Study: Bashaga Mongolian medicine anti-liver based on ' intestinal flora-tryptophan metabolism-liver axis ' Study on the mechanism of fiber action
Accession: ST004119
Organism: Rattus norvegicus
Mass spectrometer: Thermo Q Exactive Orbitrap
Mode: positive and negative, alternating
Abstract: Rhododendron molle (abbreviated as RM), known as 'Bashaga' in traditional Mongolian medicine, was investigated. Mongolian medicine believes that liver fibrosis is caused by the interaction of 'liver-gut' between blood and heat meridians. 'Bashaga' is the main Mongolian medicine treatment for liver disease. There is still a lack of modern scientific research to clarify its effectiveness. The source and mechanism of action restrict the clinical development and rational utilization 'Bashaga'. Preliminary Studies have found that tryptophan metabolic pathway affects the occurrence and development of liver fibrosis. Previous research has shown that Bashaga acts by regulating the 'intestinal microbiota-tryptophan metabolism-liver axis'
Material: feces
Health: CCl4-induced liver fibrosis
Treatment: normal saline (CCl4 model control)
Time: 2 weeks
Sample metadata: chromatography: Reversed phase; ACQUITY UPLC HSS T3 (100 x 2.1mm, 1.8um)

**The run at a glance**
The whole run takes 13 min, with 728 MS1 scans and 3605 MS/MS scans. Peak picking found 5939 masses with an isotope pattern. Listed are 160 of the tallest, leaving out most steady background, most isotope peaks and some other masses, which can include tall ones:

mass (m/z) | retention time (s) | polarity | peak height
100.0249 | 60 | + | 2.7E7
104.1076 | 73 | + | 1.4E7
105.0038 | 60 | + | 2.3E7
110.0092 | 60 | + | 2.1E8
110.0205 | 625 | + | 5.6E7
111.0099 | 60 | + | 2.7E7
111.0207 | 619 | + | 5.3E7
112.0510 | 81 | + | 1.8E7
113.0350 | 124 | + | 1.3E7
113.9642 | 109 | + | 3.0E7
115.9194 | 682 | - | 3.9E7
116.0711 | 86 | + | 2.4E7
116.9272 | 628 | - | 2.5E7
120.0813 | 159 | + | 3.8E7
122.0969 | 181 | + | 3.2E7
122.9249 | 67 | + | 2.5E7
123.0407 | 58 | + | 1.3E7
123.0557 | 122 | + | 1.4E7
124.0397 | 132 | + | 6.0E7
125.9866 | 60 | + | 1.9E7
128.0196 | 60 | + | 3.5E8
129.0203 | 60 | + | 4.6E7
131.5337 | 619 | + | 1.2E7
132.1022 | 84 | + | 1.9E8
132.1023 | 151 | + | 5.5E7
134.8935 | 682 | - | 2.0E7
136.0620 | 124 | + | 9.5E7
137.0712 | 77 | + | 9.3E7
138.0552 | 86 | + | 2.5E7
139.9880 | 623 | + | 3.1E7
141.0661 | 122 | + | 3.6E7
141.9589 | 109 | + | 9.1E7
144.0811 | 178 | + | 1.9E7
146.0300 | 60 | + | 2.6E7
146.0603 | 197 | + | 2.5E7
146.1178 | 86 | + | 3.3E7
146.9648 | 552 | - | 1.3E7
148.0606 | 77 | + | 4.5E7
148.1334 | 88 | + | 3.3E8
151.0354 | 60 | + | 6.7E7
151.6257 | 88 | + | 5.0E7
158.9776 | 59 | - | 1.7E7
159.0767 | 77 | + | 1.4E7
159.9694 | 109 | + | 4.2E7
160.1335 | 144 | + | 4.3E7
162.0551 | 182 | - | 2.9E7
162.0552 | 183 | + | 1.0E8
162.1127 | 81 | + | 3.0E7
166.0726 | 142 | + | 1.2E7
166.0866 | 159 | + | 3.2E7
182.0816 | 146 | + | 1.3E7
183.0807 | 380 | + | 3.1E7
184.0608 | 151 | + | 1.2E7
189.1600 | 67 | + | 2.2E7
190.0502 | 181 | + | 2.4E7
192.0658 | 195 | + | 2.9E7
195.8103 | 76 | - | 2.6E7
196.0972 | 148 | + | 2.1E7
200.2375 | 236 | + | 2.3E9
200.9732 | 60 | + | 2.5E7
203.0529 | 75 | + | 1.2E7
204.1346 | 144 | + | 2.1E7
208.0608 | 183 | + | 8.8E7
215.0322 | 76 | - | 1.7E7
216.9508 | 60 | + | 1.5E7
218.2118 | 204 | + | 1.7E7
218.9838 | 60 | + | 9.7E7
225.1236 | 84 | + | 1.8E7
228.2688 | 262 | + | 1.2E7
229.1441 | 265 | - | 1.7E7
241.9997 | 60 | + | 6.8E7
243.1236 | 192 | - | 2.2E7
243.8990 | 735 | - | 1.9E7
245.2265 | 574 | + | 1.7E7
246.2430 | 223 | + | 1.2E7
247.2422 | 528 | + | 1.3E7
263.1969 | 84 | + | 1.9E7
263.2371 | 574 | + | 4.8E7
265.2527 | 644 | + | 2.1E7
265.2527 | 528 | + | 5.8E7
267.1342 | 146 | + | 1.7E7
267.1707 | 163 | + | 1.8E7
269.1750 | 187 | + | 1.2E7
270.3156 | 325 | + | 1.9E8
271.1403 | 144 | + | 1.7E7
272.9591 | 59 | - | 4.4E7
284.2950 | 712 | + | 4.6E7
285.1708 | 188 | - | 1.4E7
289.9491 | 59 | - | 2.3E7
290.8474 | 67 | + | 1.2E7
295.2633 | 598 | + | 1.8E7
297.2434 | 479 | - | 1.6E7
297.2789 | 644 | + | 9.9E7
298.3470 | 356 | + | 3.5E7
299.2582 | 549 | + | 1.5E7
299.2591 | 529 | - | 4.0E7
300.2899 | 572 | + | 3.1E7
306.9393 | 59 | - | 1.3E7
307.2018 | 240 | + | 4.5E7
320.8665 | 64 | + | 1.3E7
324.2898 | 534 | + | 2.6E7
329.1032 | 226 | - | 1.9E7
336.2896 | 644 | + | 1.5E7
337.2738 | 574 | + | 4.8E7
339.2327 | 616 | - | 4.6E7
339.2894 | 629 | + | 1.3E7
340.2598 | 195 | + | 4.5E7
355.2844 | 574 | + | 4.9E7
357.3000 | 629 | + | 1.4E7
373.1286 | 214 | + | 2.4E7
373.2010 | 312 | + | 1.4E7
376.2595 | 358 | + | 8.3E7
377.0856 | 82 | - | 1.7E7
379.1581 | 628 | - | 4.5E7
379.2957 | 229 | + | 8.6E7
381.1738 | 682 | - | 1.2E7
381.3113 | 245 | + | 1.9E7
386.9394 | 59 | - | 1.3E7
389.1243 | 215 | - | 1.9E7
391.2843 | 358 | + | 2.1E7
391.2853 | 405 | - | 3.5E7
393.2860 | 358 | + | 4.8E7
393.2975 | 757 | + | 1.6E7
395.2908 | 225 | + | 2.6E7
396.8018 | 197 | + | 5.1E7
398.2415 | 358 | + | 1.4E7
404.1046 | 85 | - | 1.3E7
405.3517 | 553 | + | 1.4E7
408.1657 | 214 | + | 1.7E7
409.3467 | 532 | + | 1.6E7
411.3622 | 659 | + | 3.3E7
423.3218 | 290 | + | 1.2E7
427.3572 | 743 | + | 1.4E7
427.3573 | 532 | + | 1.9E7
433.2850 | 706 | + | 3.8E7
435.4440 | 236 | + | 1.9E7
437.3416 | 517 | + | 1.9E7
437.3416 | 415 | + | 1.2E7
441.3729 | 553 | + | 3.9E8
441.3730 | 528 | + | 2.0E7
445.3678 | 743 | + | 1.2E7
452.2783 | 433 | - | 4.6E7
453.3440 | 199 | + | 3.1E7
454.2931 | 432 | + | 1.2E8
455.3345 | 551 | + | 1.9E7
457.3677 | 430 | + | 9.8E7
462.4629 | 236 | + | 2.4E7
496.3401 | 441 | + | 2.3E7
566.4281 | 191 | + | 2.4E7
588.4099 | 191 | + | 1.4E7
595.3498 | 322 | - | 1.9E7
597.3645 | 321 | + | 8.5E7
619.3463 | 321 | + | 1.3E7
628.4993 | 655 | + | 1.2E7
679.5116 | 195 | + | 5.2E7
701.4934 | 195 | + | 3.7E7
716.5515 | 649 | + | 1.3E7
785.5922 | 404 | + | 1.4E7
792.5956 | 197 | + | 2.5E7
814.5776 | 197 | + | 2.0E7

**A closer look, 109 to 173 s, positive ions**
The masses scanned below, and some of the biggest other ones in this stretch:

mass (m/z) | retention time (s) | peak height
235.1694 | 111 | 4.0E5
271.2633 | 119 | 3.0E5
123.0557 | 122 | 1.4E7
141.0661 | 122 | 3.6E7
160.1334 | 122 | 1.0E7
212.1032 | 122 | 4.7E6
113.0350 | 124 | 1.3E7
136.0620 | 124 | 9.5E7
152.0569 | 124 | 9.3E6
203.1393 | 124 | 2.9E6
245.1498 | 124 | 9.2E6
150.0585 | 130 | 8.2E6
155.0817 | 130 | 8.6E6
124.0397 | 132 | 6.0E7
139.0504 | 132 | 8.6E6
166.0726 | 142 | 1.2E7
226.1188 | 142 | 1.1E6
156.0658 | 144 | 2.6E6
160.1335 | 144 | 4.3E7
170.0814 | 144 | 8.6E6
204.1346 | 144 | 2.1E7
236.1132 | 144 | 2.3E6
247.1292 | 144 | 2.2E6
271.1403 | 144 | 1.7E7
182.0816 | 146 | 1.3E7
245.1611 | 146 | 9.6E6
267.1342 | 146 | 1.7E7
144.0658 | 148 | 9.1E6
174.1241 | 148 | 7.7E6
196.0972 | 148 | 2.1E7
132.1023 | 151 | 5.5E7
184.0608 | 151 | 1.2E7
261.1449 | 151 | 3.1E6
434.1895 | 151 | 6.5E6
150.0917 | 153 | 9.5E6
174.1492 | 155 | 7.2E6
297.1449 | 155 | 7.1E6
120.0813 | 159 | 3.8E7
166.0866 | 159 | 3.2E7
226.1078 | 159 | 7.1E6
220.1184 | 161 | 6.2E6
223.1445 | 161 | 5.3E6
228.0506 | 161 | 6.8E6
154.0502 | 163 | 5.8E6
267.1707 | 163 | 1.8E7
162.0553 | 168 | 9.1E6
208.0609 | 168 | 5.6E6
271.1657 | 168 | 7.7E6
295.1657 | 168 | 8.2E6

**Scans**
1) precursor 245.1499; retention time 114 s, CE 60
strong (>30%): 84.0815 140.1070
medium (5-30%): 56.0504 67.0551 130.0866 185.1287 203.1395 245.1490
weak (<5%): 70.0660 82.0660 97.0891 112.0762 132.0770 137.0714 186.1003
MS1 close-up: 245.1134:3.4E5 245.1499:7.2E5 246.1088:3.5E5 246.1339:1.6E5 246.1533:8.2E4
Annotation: Composition C11H21N2O4+; not identified further. Estimated probability 1.00.
Annotated peaks: 245.1490 = C11H21N2O4+ precursor; 203.1395 = C9H19N2O3+ (C2H2O lost); 185.1287 = C9H17N2O2+ (C2H4O2 lost); 140.1070 = C8H14NO+ (C3H7NO3 lost); 130.0866 = C6H12NO2+ (C5H9NO2 lost); 112.0762 = C6H10NO+ (C5H11NO3 lost); 84.0815 = C5H10N+ (C6H11NO4 lost); 70.0660 = C4H8N+ (C7H13NO4 lost); 67.0551 = C5H7+ (C6H14N2O4 lost); 56.0504 = C3H6N+ (C8H15NO4 lost)

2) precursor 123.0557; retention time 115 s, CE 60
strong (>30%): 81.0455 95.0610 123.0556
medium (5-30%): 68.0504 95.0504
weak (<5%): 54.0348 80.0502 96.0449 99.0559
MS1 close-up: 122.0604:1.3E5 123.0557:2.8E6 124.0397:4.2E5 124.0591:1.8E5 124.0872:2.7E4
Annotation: Composition C6H7N2O+; not identified further. Estimated probability 1.00.
Annotated peaks: 123.0556 = C6H7N2O+ precursor; 96.0449 = C5H6NO+ (HCN lost); 95.0610 = C5H7N2+ (CO lost); 81.0455 = C4H5N2+ (C2H2O lost); 68.0504 = C4H6N+ (C2HNO lost); 54.0348 = C3H4N+ (C3H3NO lost)

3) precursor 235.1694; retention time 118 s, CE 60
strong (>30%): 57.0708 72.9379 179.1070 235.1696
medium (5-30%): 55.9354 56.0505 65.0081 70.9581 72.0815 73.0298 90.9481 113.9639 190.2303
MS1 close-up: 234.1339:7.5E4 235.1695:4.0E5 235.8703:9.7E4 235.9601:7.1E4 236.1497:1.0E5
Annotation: Ion C15H23O2+, likely [M+H]+ of C15H22O2; structure open. Estimated probability 0.98.
Annotated peaks: 235.1696 = C15H23O2+ precursor; 179.1070 = C11H15O2+ (C4H8 lost); 57.0708 = C4H9+ (C11H14O2 lost)
Possible structures for C15H22O2 [M+H]+ (probability): 36% 3,5-Ditert-butyl-4-hydroxybenzaldehyde, CC(C)(C)c1cc(C=O)cc(C(C)(C)C)c1O; 10% 3,5-Di-tert-butylsalicylaldehyde, CC(C)(C)c1cc(C=O)c(O)c(C(C)(C)C)c1; 54% something else

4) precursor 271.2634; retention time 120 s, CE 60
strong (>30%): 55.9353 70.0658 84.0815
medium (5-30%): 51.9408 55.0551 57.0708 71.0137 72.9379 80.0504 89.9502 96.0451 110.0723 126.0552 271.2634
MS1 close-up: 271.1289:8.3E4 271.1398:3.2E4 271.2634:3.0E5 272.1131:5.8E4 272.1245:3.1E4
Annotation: By mass alone: 70.0658 C4H8N+. Commonly read as 70.0658 (proline immonium), though other structures fit. Formula: undetermined. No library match.

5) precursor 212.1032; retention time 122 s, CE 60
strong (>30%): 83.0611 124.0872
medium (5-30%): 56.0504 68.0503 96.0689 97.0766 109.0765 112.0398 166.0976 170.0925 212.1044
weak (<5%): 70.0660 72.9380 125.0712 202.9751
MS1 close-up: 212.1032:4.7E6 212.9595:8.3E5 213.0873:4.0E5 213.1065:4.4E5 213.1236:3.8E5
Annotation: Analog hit: N-Acetylhistidine | CC(=O)NC(Cc1cnc[nH]1)C(=O)O | [M+H]+ | delta +14.0157 | +CH2. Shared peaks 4, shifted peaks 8. Ion C9H14N3O3+, neutral C9H13N3O3. Likely change: one more CH2 (methylated form or homolog). The scaffold is a hypothesis.
Annotated peaks: 212.1044 = C9H14N3O3+ precursor; 170.0925 = C7H12N3O2+ (C2H2O lost); 166.0976 = C8H12N3O+ (CH2O2 lost); 125.0712 = C6H9N2O+ (C3H5NO2 lost); 124.0872 = C6H10N3+ (C3H4O3 lost); 109.0765 = C6H9N2+ (C3H5NO3 lost); 97.0766 = C5H9N2+ (C4H5NO3 lost); 83.0611 = C4H7N2+ (C5H7NO3 lost); 70.0660 = C4H8N+ (C5H6N2O3 lost); 68.0503 = C4H6N+ (C5H8N2O3 lost); 56.0504 = C3H6N+ (C6H8N2O3 lost)

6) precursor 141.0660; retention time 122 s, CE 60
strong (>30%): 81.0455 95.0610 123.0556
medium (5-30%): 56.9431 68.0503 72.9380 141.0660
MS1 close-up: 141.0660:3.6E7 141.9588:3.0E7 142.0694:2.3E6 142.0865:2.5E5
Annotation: [M+H]+ of C6H8N2O2, probably imidazole propionate, O=C(O)CCc1c[nH]cn1. Estimated probability 0.70.
Annotated peaks: 141.0660 = C6H9N2O2+ precursor; 123.0556 = C6H7N2O+ (H2O lost); 95.0610 = C5H7N2+ (CH2O2 lost); 81.0455 = C4H5N2+ from *Cc1c[nH]cn1; 68.0503 = C4H6N+ (C2H3NO2 lost)
Possible structures for C6H8N2O2 [M+H]+ (probability): 70% imidazole propionate, O=C(O)CCc1c[nH]cn1; 30% something else

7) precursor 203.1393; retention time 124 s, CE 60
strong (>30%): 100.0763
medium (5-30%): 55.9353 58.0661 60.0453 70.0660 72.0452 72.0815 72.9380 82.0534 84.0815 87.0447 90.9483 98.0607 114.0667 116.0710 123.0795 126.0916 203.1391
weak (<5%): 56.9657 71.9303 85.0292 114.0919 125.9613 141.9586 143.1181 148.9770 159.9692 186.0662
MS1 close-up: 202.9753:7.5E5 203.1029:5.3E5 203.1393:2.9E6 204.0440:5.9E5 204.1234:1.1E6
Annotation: Composition C9H19N2O3+; not identified further. Estimated probability 0.97.
Annotated peaks: 203.1391 = C9H19N2O3+ precursor; 143.1181 = C7H15N2O+ (C2H4O2 lost); 126.0916 = C7H12NO+ (C2H7NO2 lost); 116.0710 = C5H10NO2+ (C4H9NO lost); 100.0763 = C5H10NO+ (C4H9NO2 lost); 98.0607 = C5H8NO+ (C4H11NO2 lost); 87.0447 = C4H7O2+ (C5H12N2O lost); 84.0815 = C5H10N+ (C4H9NO3 lost); 72.0815 = C4H10N+ (C5H9NO3 lost); 72.0452 = C3H6NO+ (C6H13NO2 lost); 70.0660 = C4H8N+ (C5H11NO3 lost); 60.0453 = C2H6NO+ (C7H13NO2 lost); 58.0661 = C3H8N+ (C6H11NO3 lost)
Possible structures for C9H18N2O3 [M+H]+ (probability): 10% N-Acetylisoputreanine, CC(=O)NCCCNCCCC(=O)O; 90% something else

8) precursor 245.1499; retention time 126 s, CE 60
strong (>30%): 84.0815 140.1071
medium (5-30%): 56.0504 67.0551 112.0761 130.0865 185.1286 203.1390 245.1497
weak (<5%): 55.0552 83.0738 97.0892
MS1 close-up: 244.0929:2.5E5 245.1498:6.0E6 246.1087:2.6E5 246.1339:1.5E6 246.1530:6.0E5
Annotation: Composition C11H21N2O4+; not identified further. Estimated probability 1.00.
Annotated peaks: 245.1497 = C11H21N2O4+ precursor; 185.1286 = C9H17N2O2+ (C2H4O2 lost); 140.1071 = C8H14NO+ (C3H7NO3 lost); 130.0865 = C6H12NO2+ (C5H9NO2 lost); 112.0761 = C6H10NO+ (C5H11NO3 lost); 84.0815 = C5H10N+ (C6H11NO4 lost); 67.0551 = C5H7+ (C6H14N2O4 lost); 56.0504 = C3H6N+ (C8H15NO4 lost)

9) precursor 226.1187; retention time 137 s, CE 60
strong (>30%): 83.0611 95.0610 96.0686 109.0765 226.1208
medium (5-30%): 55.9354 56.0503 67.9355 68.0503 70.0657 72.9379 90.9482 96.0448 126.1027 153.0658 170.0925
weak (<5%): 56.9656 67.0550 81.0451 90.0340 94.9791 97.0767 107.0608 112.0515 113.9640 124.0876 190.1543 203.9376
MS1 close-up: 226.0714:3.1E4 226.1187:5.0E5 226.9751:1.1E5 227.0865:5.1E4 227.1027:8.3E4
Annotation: Ion C10H16N3O3+, likely [M+H]+ of C10H15N3O3; structure open. Estimated probability 0.96.
Annotated peaks: 226.1208 = C10H16N3O3+ precursor; 170.0925 = C7H12N3O2+ (C3H4O lost); 153.0658 = C7H9N2O2+ (C3H7NO lost); 126.1027 = C6H12N3+ (C4H4O3 lost); 124.0876 = C6H10N3+ (C4H6O3 lost); 112.0515 = C4H6N3O+ (C6H10O2 lost); 109.0765 = C6H9N2+ (C4H7NO3 lost); 107.0608 = C6H7N2+ (C4H9NO3 lost); 96.0448 = C5H6NO+ (C5H10N2O2 lost); 95.0610 = C5H7N2+ (C5H9NO3 lost); 83.0611 = C4H7N2+ (C6H9NO3 lost); 81.0451 = C4H5N2+ (C6H11NO3 lost); 70.0657 = C4H8N+ (C6H8N2O3 lost); 68.0503 = C4H6N+ (C6H10N2O3 lost); 56.0503 = C3H6N+ (C7H10N2O3 lost)
Possible structures for C10H15N3O3 [M+H]+ (probability): 21% CCC(=O)NC(Cc1cncn1C)C(=O)O (in silico); 79% something else

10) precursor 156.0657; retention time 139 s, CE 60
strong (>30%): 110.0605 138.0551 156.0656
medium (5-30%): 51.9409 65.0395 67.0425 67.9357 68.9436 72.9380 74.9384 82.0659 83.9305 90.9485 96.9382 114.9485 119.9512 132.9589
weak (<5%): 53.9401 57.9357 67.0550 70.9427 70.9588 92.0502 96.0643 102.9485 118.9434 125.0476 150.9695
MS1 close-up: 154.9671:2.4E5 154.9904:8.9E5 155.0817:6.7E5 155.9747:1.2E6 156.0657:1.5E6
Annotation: Ion C7H10NO3+, likely [M+H]+ of C7H9NO3; structure open. Estimated probability 0.89.
Annotated peaks: 156.0656 = C7H10NO3+ precursor; 138.0551 = C7H8NO2+ (H2O lost); 110.0605 = C6H8NO+ (CH2O2 lost); 92.0502 = C6H6N+ (CH2O2 + H2O lost); 82.0659 = C5H8N+ (C2H2O3 lost); 65.0395 = C5H5+ (C2H5NO3 lost)

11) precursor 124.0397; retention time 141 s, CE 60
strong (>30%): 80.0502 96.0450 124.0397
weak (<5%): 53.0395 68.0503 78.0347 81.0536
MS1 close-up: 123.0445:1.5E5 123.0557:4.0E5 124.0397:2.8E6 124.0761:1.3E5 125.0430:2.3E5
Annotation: Neutral formula C6H5NO2 ([M+H]+); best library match nicotinic acid, SMILES O=C(O)c1cccnc1. Could also be Isonicotinic acid (O=C(O)c1ccncc1).
Annotated peaks: 124.0397 = C6H6NO2+ precursor; 96.0450 = C5H6NO+ (CO lost); 80.0502 = C5H6N+ (CO2 lost); 78.0347 = C5H4N+ (CH2O2 lost); 68.0503 = C4H6N+ (C2O2 lost); 53.0395 = C4H5+ (C2HNO2 lost)

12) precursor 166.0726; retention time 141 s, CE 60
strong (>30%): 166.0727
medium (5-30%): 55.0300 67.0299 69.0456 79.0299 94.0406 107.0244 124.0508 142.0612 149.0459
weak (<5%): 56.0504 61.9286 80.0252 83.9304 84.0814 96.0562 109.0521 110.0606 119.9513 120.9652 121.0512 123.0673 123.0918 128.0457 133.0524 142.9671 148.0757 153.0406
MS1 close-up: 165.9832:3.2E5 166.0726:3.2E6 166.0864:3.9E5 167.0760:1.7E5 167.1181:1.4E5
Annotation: Ion C6H8N5O+, likely [M+H]+ of C6H7N5O; structure open. Estimated probability 0.99. Likely class: Imidazopyrimidines.
Annotated peaks: 166.0727 = C6H8N5O+ precursor; 149.0459 = C6H5N4O+ (NH3 lost); 124.0508 = C5H6N3O+ (CH2N2 lost); 123.0673 = C5H7N4+ (HNCO lost); 121.0512 = C5H5N4+ (CH3NO lost); 109.0521 = C4H5N4+ (C2H3NO lost); 107.0244 = C5H3N2O+ (CH5N3 lost); 96.0562 = C4H6N3+ (C2H2N2O lost); 94.0406 = C4H4N3+ (C2H4N2O lost); 80.0252 = C3H2N3+ (C3H6N2O lost); 79.0299 = C4H3N2+ (C2H5N3O lost); 69.0456 = C3H5N2+ (C3H3N3O lost); 67.0299 = C3H3N2+ (C3H5N3O lost); 56.0504 = C3H6N+ (C3H2N4O lost); 55.0300 = C2H3N2+ (C4H5N3O lost)
Possible structures for C6H7N5O [M+H]+ (probability): 24% 7-MeG, Cn1cnc2nc(N)nc(O)c21; 5% 9-Methylguanine, Cn1cnc2c(O)nc(N)nc21; 71% something else

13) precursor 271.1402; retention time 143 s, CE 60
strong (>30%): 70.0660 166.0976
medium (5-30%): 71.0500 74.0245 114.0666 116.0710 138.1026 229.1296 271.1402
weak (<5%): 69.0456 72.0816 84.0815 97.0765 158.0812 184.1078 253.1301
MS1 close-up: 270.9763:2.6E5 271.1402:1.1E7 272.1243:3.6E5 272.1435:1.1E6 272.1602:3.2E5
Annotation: Ion C11H19N4O4+, likely [M+H]+ of C11H18N4O4; structure open. Estimated probability 0.99. Likely class: Carboxylic acids and derivatives.
Annotated peaks: 271.1402 = C11H19N4O4+ precursor; 253.1301 = C11H17N4O3+ (H2O lost); 166.0976 = C8H12N3O+ (C3H7NO3 lost); 138.1026 = C7H12N3+ (C4H7NO4 lost); 116.0710 = C5H10NO2+ (C6H9N3O2 lost); 114.0666 = C4H8N3O+ (C7H11NO3 lost); 84.0815 = C5H10N+ (C6H9N3O4 lost); 74.0245 = C2H4NO2+ (C9H15N3O2 lost); 72.0816 = C4H10N+ (C7H9N3O4 lost); 71.0500 = C4H7O+; 70.0660 = C4H8N+; 69.0456 = C3H5N2+
Possible structures for C11H18N4O4 [M+H]+ (probability): 16% CC(=O)NC(CCCN=C1NC(=O)C(C)N1)C(=O)O (in silico); 84% something else

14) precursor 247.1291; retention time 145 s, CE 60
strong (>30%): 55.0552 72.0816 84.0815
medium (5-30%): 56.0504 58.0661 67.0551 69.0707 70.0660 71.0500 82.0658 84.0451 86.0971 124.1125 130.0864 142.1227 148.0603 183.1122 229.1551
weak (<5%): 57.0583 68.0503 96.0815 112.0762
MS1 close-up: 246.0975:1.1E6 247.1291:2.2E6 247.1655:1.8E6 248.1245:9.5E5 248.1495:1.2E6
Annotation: Ion C10H19N2O5+, likely [M+H]+ of C10H18N2O5; structure open. Estimated probability 0.95.
Annotated peaks: 148.0603 = C5H10NO4+ (C5H9NO lost); 142.1227 = C8H16NO+ (C2H3NO4 lost); 130.0864 = C6H12NO2+ (C4H7NO3 lost); 124.1125 = C8H14N+ (C2H5NO5 lost); 96.0815 = C6H10N+ (C4H9NO5 lost); 86.0971 = C5H12N+ (C5H7NO5 lost); 84.0815 = C5H10N+ (C5H9NO5 lost); 84.0451 = C4H6NO+ (C6H13NO4 lost); 82.0658 = C5H8N+ (C5H11NO5 lost); 72.0816 = C4H10N+ (C6H9NO5 lost); 71.0500 = C4H7O+ (C6H12N2O4 lost); 70.0660 = C4H8N+ (C6H11NO5 lost); 69.0707 = C5H9+ (C5H10N2O5 lost); 67.0551 = C5H7+ (C5H12N2O5 lost); 58.0661 = C3H8N+ (C7H11NO5 lost); 56.0504 = C3H6N+ (C7H13NO5 lost); 55.0552 = C4H7+ (C6H12N2O5 lost)
Possible structures for C10H18N2O5 [M+H]+ (probability): 7% gamma-glutamylvaline, CC(C)C(NC(=O)CCC(N)C(=O)O)C(=O)O; 4% Val-Glu, CC(C)C(N)C(=O)NC(CCC(=O)O)C(=O)O; 89% something else

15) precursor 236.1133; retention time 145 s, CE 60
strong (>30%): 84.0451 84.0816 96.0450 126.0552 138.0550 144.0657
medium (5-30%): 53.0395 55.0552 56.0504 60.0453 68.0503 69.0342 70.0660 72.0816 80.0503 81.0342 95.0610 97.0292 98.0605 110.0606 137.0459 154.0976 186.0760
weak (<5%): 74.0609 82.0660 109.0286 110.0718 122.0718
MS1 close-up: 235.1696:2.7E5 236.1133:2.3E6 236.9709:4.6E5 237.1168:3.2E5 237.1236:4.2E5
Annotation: Likely Methyl 2-acetamido-2-deoxy-glucopyranoside, COC1OC(CO)C(O)C(O)C1NC(C)=O or a close isomer (C9H17NO6, [M+H]+). Estimated probability 0.79.
Annotated peaks: 144.0657 = C6H10NO3+ (C3H8O3 lost); 138.0550 = C7H8NO2+; 137.0459 = C4H9O5+ (C5H9NO lost); 126.0552 = C6H8NO2+; 110.0606 = C6H8NO+; 98.0605 = C5H8NO+ (C4H10O5 lost); 97.0292 = C5H5O2+; 96.0450 = C5H6NO+; 84.0816 = C5H10N+ (C4H8O6 lost); 84.0451 = C4H6NO+ (C5H12O5 lost); 81.0342 = C5H5O+; 80.0503 = C5H6N+; 72.0816 = C4H10N+ (C5H8O6 lost); 70.0660 = C4H8N+ (C5H10O6 lost); 69.0342 = C4H5O+ (C5H13NO5 lost); 68.0503 = C4H6N+ (C5H12O6 lost); 60.0453 = C2H6NO+ (C7H12O5 lost); 56.0504 = C3H6N+ (C6H12O6 lost); 55.0552 = C4H7+ (C5H11NO6 lost); 53.0395 = C4H5+ (C5H13NO6 lost)
Possible structures for C9H17NO6 [M+H]+ (probability): 28% Methyl 2-acetamido-2-deoxy-glucopyranoside, COC1OC(CO)C(O)C(O)C1NC(C)=O; 4% COC1OC(CO)C(O)C(NC(C)=O)C1O; 3% COC1OC(C(O)CO)C(O)C1NC(C)=O; 65% something else

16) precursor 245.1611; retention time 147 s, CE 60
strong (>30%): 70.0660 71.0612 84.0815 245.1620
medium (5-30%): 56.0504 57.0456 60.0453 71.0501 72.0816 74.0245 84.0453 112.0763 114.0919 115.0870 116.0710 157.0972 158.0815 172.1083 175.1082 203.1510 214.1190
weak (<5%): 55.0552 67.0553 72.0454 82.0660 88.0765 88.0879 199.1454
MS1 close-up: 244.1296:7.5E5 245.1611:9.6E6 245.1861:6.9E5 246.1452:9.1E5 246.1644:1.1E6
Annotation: Ion C10H21N4O3+, likely [M+H]+ of C10H20N4O3; structure open. Estimated probability 0.89. Likely class: Carboxylic acids and derivatives.
Annotated peaks: 245.1620 = C10H21N4O3+ precursor; 214.1190 = C9H16N3O3+ (CH5N lost); 203.1510 = C8H19N4O2+ (C2H2O lost); 175.1082 = C7H15N2O3+ (C3H6N2 lost); 172.1083 = C7H14N3O2+ (C3H7NO lost); 158.0815 = C7H12NO3+ (C3H9N3 lost); 157.0972 = C7H13N2O2+ (C3H8N2O lost); 116.0710 = C5H10NO2+ (C5H11N3O lost); 115.0870 = C5H11N2O+ (C5H10N2O2 lost); 114.0919 = C6H12NO+ (C4H9N3O2 lost); 112.0763 = C6H10NO+ (C4H11N3O2 lost); 84.0815 = C5H10N+ (C5H11N3O3 lost); 84.0453 = C4H6NO+ (C6H15N3O2 lost); 74.0245 = C2H4NO2+ (C8H17N3O lost); 72.0816 = C4H10N+ (C6H11N3O3 lost); 71.0612 = C3H7N2+ (C7H14N2O3 lost); 71.0501 = C4H7O+ (C6H14N4O2 lost); 70.0660 = C4H8N+ (C6H13N3O3 lost); 60.0453 = C2H6NO+ (C8H15N3O2 lost); 57.0456 = C2H5N2+ (C8H16N2O3 lost); 56.0504 = C3H6N+ (C7H15N3O3 lost); 55.0552 = C4H7+ (C6H14N4O3 lost)
Possible structures for C10H20N4O3 [M+H]+ (probability): 21% CN=C(NC)NCCCC(NC(C)=O)C(=O)O (in silico); 79% something else

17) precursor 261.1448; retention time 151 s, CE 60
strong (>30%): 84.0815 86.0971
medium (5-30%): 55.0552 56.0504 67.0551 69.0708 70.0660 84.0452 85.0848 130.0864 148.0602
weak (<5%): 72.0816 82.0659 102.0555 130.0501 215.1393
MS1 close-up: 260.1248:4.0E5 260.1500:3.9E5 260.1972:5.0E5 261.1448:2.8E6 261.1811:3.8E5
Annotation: Level 3: C11H20N2O5 | [M+H]+ | Leu-Glu or isomer | CC(C)CC(N)C(=O)NC(CCC(=O)O)C(=O)O.
Annotated peaks: 215.1393 = C10H19N2O3+ (CH2O2 lost); 148.0602 = C5H10NO4+ (C6H11NO lost); 130.0864 = C6H12NO2+ (C5H9NO3 lost); 130.0501 = C5H8NO3+ (C6H13NO2 lost); 102.0555 = C4H8NO2+ (C7H13NO3 lost); 86.0971 = C5H12N+ (C6H9NO5 lost); 84.0815 = C5H10N+ (C6H11NO5 lost); 84.0452 = C4H6NO+ (C7H15NO4 lost); 72.0816 = C4H10N+ (C7H11NO5 lost); 70.0660 = C4H8N+ (C7H13NO5 lost); 69.0708 = C5H9+ (C6H12N2O5 lost)

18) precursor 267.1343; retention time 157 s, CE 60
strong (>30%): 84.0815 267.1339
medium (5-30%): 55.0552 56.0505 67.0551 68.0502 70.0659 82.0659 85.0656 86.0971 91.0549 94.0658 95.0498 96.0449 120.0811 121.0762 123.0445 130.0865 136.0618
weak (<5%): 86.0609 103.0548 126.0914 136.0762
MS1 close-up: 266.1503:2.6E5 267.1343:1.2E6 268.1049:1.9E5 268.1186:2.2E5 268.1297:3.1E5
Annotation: Composition C13H19N2O4+; not identified further. This ion alone may not settle the call. Estimated probability 0.90.
Annotated peaks: 267.1339 = C13H19N2O4+ precursor; 136.0762 = C8H10NO+ (C5H9NO3 lost); 136.0618 = C4H10NO4+ (C9H9N lost); 130.0865 = C6H12NO2+ (C7H7NO2 lost); 126.0914 = C7H12NO+ (C6H7NO3 lost); 123.0445 = C7H7O2+ (C6H12N2O2 lost); 121.0762 = C7H9N2+ (C6H10O4 lost); 120.0811 = C8H10N+ (C5H9NO4 lost); 103.0548 = C8H7+ (C5H12N2O4 lost); 96.0449 = C5H6NO+ (C8H13NO3 lost); 95.0498 = C6H7O+ (C7H12N2O3 lost); 94.0658 = C6H8N+ (C7H11NO4 lost); 91.0549 = C7H7+ (C6H12N2O4 lost); 86.0971 = C5H12N+ (C8H7NO4 lost); 86.0609 = C4H8NO+ (C9H11NO3 lost); 85.0656 = C5H9O+ (C8H10N2O3 lost); 84.0815 = C5H10N+ (C8H9NO4 lost); 82.0659 = C5H8N+ (C8H11NO4 lost); 70.0659 = C4H8N+ (C9H11NO4 lost); 68.0502 = C4H6N+ (C9H13NO4 lost); 67.0551 = C5H7+; 56.0505 = C3H6N+; 55.0552 = C4H7+

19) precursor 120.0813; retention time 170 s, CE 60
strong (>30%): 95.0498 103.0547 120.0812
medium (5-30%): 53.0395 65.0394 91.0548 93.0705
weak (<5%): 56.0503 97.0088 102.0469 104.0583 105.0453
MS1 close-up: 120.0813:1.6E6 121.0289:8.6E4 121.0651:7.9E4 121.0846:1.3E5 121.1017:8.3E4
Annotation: Composition C8H10N+; not identified further. Possibly formed in the source. Estimated probability 1.00.
Annotated peaks: 120.0812 = C8H10N+ precursor; 103.0547 = C8H7+ (NH3 lost); 93.0705 = C7H9+ (HCN lost); 91.0548 = C7H7+ (CH3N lost); 65.0394 = C5H5+ (C3H5N lost); 53.0395 = C4H5+ (C4H5N lost)

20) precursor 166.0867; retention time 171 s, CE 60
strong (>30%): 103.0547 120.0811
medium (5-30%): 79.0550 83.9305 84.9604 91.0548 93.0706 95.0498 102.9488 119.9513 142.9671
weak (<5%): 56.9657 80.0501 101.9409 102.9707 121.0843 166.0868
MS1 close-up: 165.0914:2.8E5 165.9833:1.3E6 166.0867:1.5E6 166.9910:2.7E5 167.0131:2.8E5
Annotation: [M+H]+ of C9H11NO2: Phenylalanine, NC(Cc1ccccc1)C(=O)O. Estimated probability 0.92.
Annotated peaks: 166.0868 = C9H12NO2+ precursor; 120.0811 = C8H10N+ phenylalanine immonium; 103.0547 = C8H7+ (CH5NO2 lost); 95.0498 = C6H7O+ (C3H5NO lost); 93.0706 = C7H9+ from *Cc1ccccc1; 91.0548 = C7H7+ benzyl/tropylium; 79.0550 = C6H7+ from *c1ccccc1
Possible structures for C9H11NO2 [M+H]+ (probability): 92% Phenylalanine, NC(Cc1ccccc1)C(=O)O; 8% something else

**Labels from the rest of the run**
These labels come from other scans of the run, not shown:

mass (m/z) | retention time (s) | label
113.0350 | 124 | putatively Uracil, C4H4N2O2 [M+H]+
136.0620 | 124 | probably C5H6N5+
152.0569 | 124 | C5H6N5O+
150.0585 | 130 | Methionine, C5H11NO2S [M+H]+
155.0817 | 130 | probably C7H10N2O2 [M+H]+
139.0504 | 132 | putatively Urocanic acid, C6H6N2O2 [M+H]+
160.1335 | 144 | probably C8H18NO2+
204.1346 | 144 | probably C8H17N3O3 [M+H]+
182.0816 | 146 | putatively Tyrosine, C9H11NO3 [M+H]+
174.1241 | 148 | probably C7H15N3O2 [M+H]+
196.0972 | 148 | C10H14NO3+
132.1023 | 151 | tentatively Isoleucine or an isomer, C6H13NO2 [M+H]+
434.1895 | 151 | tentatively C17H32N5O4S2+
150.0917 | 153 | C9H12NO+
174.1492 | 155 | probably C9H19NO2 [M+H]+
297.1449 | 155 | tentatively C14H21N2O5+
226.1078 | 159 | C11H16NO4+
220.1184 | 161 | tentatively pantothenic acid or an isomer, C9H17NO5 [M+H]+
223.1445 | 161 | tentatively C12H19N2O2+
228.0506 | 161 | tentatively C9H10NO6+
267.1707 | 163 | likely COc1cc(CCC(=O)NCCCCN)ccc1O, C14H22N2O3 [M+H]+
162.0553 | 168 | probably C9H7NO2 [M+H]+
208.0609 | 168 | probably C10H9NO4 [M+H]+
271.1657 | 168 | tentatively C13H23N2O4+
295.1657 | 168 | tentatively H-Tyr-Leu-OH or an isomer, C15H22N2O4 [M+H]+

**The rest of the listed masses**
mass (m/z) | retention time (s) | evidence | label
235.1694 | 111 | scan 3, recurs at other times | probably C15H22O2 [M+H]+ (perhaps background, or a peak's tail)
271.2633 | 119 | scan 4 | unassigned
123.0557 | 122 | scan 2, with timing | probably [M+H-H2O]+ of the molecule that gives 141.0661 (likely imidazole propionate)
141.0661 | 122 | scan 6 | likely imidazole propionate, C6H8N2O2 [M+H]+
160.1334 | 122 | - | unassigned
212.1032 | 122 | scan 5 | probably C9H13N3O3 [M+H]+
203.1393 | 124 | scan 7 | C9H19N2O3+
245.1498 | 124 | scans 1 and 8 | C11H21N2O4+
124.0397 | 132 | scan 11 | putatively nicotinic acid or an isomer, C6H5NO2 [M+H]+
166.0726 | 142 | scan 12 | probably C6H7N5O [M+H]+
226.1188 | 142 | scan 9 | probably C10H15N3O3 [M+H]+
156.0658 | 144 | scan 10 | probably C7H9NO3 [M+H]+
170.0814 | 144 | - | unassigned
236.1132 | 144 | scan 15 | likely Methyl 2-acetamido-2-deoxy-glucopyranoside or an isomer, C9H17NO6 [M+H]+
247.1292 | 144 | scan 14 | probably C10H18N2O5 [M+H]+
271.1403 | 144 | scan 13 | probably C11H18N4O4 [M+H]+
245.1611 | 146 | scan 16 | probably C10H20N4O3 [M+H]+
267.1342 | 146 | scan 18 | probably C13H19N2O4+
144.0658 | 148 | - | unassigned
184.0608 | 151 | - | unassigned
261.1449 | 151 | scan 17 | tentatively Leu-Glu or an isomer, C11H20N2O5 [M+H]+
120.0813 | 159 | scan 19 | C8H10N+
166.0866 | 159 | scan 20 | Phenylalanine, C9H11NO2 [M+H]+
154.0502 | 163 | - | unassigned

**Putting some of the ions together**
- At 122 s, 2 masses probably come from one molecule, likely imidazole propionate (C6H8N2O2): 141.0661 [M+H]+ and 123.0557 [M+H-H2O]+.